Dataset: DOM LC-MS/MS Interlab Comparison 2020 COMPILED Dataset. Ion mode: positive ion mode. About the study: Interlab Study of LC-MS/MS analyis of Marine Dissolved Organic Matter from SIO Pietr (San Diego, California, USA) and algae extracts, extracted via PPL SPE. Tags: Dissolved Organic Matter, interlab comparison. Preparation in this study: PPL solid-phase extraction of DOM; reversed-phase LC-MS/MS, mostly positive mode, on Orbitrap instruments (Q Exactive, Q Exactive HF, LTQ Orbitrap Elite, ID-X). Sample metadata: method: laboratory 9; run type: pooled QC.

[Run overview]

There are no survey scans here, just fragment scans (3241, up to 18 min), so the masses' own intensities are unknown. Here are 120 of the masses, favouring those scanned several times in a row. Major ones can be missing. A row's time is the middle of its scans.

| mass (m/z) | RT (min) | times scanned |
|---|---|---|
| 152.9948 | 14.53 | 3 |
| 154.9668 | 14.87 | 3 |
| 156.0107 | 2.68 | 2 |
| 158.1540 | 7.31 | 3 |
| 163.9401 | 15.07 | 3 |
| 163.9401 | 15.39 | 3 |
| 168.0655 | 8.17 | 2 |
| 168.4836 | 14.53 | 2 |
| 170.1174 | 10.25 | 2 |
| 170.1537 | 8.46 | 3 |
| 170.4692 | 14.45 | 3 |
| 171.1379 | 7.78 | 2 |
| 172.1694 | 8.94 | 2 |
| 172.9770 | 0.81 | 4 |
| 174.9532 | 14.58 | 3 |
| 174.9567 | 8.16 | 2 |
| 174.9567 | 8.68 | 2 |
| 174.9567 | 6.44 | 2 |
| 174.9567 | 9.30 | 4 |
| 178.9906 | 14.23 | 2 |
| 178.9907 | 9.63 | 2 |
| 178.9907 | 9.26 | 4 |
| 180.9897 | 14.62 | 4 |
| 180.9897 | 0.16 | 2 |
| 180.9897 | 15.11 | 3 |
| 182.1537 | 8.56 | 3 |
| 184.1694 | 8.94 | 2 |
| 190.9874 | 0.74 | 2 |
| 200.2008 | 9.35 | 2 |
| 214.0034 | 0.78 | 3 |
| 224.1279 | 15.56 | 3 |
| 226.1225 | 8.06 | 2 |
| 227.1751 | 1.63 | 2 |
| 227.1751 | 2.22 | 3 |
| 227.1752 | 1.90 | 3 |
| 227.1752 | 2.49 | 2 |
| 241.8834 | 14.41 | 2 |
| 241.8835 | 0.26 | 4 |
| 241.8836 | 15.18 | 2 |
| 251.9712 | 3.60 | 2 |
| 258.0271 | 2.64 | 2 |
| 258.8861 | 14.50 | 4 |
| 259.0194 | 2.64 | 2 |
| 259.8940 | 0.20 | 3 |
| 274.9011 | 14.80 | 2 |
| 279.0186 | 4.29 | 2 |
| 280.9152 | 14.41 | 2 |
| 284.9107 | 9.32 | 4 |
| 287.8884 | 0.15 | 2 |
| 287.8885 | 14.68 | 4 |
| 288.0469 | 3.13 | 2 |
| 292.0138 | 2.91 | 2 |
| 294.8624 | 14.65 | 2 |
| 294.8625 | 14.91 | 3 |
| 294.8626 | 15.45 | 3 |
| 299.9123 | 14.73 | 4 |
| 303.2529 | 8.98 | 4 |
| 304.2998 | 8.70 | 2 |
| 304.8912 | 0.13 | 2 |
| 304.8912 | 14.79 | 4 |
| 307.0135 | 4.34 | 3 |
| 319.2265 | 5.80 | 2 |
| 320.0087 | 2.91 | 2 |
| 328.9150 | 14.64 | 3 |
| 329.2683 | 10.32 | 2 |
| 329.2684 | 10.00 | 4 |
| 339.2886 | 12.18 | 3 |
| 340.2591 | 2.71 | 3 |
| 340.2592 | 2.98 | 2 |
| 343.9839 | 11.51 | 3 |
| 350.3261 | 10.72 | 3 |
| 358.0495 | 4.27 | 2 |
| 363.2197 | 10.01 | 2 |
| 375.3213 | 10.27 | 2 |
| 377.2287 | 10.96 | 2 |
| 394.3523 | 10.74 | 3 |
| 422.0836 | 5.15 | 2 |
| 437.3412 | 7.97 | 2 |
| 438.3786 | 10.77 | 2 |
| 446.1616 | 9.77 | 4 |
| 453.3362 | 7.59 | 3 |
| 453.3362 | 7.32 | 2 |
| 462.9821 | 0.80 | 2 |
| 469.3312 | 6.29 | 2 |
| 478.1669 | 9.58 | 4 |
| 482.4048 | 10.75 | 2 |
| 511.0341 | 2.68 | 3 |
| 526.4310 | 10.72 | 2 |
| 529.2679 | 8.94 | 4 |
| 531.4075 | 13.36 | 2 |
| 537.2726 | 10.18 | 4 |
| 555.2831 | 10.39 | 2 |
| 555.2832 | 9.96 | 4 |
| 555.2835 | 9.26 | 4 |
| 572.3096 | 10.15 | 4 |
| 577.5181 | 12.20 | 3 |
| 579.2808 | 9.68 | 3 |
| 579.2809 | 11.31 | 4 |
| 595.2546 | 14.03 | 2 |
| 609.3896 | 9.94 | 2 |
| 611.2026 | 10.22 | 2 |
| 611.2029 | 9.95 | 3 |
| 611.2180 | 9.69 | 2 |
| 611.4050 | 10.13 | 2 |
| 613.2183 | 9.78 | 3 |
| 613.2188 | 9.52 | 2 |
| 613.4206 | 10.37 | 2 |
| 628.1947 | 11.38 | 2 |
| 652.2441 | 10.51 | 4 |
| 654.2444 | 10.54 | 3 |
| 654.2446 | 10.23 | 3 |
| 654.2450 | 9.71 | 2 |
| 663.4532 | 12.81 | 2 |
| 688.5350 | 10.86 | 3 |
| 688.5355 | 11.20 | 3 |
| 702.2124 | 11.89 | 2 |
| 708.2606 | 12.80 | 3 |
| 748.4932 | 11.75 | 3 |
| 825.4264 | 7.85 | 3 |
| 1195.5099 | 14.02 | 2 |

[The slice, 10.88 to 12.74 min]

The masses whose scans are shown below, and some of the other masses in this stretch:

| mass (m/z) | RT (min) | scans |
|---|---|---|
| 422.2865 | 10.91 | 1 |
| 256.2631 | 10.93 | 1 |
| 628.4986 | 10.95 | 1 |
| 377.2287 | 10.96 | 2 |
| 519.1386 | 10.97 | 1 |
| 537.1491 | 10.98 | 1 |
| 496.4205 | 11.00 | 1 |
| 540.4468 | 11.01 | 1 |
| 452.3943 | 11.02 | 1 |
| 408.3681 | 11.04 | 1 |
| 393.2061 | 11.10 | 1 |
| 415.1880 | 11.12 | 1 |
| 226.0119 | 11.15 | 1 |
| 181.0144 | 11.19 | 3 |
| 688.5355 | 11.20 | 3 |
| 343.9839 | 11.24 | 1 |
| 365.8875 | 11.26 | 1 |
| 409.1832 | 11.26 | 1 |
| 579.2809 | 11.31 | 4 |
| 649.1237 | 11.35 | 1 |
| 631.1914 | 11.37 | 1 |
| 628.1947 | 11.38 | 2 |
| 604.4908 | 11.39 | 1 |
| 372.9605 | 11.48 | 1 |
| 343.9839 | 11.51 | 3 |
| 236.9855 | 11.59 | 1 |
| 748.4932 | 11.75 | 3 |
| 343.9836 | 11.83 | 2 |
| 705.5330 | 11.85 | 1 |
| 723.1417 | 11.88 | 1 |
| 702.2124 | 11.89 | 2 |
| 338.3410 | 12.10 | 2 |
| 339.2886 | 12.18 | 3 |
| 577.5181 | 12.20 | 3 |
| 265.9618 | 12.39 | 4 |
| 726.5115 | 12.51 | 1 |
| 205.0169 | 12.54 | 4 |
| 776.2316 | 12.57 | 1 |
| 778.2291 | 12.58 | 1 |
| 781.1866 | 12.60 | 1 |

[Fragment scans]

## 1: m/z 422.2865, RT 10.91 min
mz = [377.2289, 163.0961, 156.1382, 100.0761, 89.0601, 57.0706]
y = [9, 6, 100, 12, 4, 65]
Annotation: Best ion formula, uncertain: C22H41NNaO5+. This ion alone may not settle the call. (p = 0.53).
Annotated peaks: 163.0961 C7H15O4+ | 156.1382 C9H18NO+ | 100.0761 C5H10NO+ | 57.0706 C4H9+

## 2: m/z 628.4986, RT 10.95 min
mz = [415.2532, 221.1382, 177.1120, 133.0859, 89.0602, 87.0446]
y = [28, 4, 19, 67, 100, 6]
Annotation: [M+NH4]+ of C32H66O10; a weak lead is CCCCCCCCCCCCCCOCCOCCOCCOCCOCCOCCOCCOCCOCCO or something close to it. (p = 0.66). Likely class: Organooxygen compounds.
Annotated peaks: 221.1382 C10H21O5+ | 177.1120 C8H17O4+ | 133.0859 C6H13O3+ | 89.0602 C4H9O2+ | 87.0446 C4H7O2+

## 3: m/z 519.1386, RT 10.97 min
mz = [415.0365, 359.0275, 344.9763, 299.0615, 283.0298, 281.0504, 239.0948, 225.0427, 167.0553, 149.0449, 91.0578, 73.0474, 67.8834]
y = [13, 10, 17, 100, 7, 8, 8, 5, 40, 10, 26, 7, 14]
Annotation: Likely siloxane background ion. (p = 0.95)

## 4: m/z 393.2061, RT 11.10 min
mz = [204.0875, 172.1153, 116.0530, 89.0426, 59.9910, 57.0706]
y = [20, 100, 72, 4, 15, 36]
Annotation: C18H37N2OS3+; most likely C18H36N2OS3 as [M+H]+. No structure assigned. (p = 0.89).
Ranked candidates for C18H36N2OS3 [M+H]+: CCCCN(CCCC)C(=O)SSC(=S)N(CCCC)CCCC (in silico), p=0.16 | CCCCN(CCCC)C(=S)S(=O)C(=S)N(CCCC)CCCC (in silico), p=0.03 | something else, p=0.81
Annotated peaks: 204.0875 C9H18NS2+ | 172.1153 C9H18NS+ | 116.0530 C5H10NS+ | 89.0426 C4H9S+ | 59.9910 CH2NS+ | 57.0706 C4H9+

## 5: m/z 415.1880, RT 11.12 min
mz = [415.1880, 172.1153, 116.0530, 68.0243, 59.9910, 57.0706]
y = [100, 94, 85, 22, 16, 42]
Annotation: Elutes with scan 4, and the two masses fit one molecule, C18H36N2OS3, as [M+H]+ there and [M+Na]+ here. That would make the ion C18H36N2NaOS3+.
Annotated peaks: 415.1880 C18H36N2NaOS3+ (precursor) | 172.1153 C9H18NS+ | 116.0530 C5H10NS+ | 59.9910 CH2NS+ | 57.0706 C4H9+

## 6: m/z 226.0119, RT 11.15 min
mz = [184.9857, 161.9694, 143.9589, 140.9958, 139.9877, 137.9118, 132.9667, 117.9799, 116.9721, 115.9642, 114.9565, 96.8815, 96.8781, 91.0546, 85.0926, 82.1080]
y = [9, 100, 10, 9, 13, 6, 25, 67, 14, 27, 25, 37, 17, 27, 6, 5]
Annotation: Likely inorganic or metal-containing ion. (p = 0.80)

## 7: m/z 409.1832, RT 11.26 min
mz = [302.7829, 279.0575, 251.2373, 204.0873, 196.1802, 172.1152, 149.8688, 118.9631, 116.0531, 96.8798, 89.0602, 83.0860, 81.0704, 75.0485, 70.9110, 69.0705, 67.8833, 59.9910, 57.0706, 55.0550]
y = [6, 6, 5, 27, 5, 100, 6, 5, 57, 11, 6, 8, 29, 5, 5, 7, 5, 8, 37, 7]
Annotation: Formula: undetermined. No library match.

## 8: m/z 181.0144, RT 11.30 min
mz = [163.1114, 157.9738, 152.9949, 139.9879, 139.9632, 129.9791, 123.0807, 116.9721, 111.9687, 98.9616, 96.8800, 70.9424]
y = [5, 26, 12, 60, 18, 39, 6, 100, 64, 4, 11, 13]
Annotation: Likely inorganic or metal-containing ion. (p = 0.80)

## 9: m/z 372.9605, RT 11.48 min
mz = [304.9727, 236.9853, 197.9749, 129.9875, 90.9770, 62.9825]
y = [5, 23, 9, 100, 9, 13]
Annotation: Likely inorganic or metal-containing ion. (p = 0.80)

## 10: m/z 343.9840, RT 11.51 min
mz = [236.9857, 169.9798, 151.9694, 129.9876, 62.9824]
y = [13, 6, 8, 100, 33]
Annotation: Likely inorganic or metal-containing ion. (p = 0.80)

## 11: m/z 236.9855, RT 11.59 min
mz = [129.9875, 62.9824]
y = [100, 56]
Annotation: Likely inorganic or metal-containing ion. (p = 0.80)

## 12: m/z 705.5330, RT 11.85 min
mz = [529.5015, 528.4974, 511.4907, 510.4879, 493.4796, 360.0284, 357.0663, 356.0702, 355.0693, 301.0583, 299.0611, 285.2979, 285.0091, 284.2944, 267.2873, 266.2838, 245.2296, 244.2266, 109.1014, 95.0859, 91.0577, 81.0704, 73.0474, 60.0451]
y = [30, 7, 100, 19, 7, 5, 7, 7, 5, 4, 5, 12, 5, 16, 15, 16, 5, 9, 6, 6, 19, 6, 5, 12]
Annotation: Best ion formula, uncertain: C38H74NO10+. The selected precursor is its M+1 isotope peak.

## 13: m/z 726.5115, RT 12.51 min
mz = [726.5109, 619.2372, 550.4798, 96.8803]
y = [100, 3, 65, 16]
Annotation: Best ion formula, uncertain: C38H73NNaO10+.

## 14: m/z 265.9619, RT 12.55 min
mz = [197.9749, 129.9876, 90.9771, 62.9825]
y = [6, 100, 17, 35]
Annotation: Likely inorganic or metal-containing ion. (p = 0.80)

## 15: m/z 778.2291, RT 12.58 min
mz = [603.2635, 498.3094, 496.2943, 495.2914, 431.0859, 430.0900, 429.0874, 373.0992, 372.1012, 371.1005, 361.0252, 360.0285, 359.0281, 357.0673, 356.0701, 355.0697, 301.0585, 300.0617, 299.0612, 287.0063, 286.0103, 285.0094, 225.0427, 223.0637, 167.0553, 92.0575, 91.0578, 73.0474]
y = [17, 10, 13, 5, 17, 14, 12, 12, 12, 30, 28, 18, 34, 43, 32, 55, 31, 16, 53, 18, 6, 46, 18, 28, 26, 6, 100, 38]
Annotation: Likely siloxane background ion. (p = 0.95)

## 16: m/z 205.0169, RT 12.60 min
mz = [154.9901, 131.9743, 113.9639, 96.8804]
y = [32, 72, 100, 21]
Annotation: Likely inorganic or metal-containing ion. (p = 0.80)

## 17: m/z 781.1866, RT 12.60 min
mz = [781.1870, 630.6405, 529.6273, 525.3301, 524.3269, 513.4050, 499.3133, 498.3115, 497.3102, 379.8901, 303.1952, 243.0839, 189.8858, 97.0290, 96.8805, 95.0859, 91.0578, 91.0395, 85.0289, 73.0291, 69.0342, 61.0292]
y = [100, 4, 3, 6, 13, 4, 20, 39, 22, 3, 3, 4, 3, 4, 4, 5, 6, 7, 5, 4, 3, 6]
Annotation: Formula: undetermined. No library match.

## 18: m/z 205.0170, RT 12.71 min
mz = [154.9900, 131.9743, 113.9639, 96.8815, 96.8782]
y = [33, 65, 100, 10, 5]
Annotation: Likely inorganic or metal-containing ion. (p = 0.80)

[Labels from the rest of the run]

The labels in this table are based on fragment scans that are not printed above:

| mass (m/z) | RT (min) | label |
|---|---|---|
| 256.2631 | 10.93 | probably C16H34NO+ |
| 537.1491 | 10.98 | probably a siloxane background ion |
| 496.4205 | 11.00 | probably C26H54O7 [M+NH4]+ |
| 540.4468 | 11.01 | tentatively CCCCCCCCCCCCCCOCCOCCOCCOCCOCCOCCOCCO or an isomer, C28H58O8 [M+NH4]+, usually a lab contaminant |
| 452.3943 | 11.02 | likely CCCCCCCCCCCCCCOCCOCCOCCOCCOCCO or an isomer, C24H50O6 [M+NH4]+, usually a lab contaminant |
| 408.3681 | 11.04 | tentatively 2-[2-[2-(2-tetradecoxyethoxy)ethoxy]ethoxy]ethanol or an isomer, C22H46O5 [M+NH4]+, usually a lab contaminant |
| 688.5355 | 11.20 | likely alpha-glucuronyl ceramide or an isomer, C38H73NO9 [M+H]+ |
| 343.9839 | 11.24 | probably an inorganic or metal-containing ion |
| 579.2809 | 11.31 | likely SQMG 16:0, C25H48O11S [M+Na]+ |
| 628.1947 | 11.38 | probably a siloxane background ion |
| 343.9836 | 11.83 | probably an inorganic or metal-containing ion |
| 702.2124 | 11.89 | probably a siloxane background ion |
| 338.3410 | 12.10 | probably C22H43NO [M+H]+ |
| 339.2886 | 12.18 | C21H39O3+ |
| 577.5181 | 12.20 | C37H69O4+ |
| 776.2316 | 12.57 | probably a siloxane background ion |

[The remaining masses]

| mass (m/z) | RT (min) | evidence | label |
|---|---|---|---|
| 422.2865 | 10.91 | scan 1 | tentatively C22H41NNaO5+ |
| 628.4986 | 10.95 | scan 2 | tentatively CCCCCCCCCCCCCCOCCOCCOCCOCCOCCOCCOCCOCCOCCO or an isomer, C32H66O10 [M+NH4]+, usually a lab contaminant |
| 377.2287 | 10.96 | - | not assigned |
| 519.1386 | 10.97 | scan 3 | probably a siloxane background ion |
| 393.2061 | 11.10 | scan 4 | probably C18H36N2OS3 [M+H]+ |
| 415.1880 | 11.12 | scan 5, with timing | probably [M+Na]+ of the molecule that gives 393.2061 (C18H36N2OS3) |
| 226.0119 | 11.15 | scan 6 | probably an inorganic or metal-containing ion |
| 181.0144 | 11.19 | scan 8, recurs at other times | probably an inorganic or metal-containing ion (perhaps background, or a peak's tail) |
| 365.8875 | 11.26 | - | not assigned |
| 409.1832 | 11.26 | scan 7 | not assigned |
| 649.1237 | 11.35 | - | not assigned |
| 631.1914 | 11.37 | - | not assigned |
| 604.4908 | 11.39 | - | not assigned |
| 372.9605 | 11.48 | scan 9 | probably an inorganic or metal-containing ion |
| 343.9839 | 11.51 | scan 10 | probably an inorganic or metal-containing ion |
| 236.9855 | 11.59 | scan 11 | probably an inorganic or metal-containing ion |
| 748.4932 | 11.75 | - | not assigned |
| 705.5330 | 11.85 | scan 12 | perhaps an isotope peak of C38H74NO10+ |
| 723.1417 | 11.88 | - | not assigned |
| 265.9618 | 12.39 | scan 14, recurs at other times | probably an inorganic or metal-containing ion (perhaps background, or a peak's tail) |
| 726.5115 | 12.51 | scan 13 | tentatively C38H73NNaO10+ |
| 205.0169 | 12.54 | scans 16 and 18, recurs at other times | probably an inorganic or metal-containing ion (perhaps background, or a peak's tail) |
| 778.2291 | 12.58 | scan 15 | probably a siloxane background ion |
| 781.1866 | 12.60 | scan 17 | not assigned |

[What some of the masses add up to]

- At 11.10 min, 2 masses probably come from one molecule, C18H36N2OS3: 393.2061 [M+H]+ and 415.1880 [M+Na]+.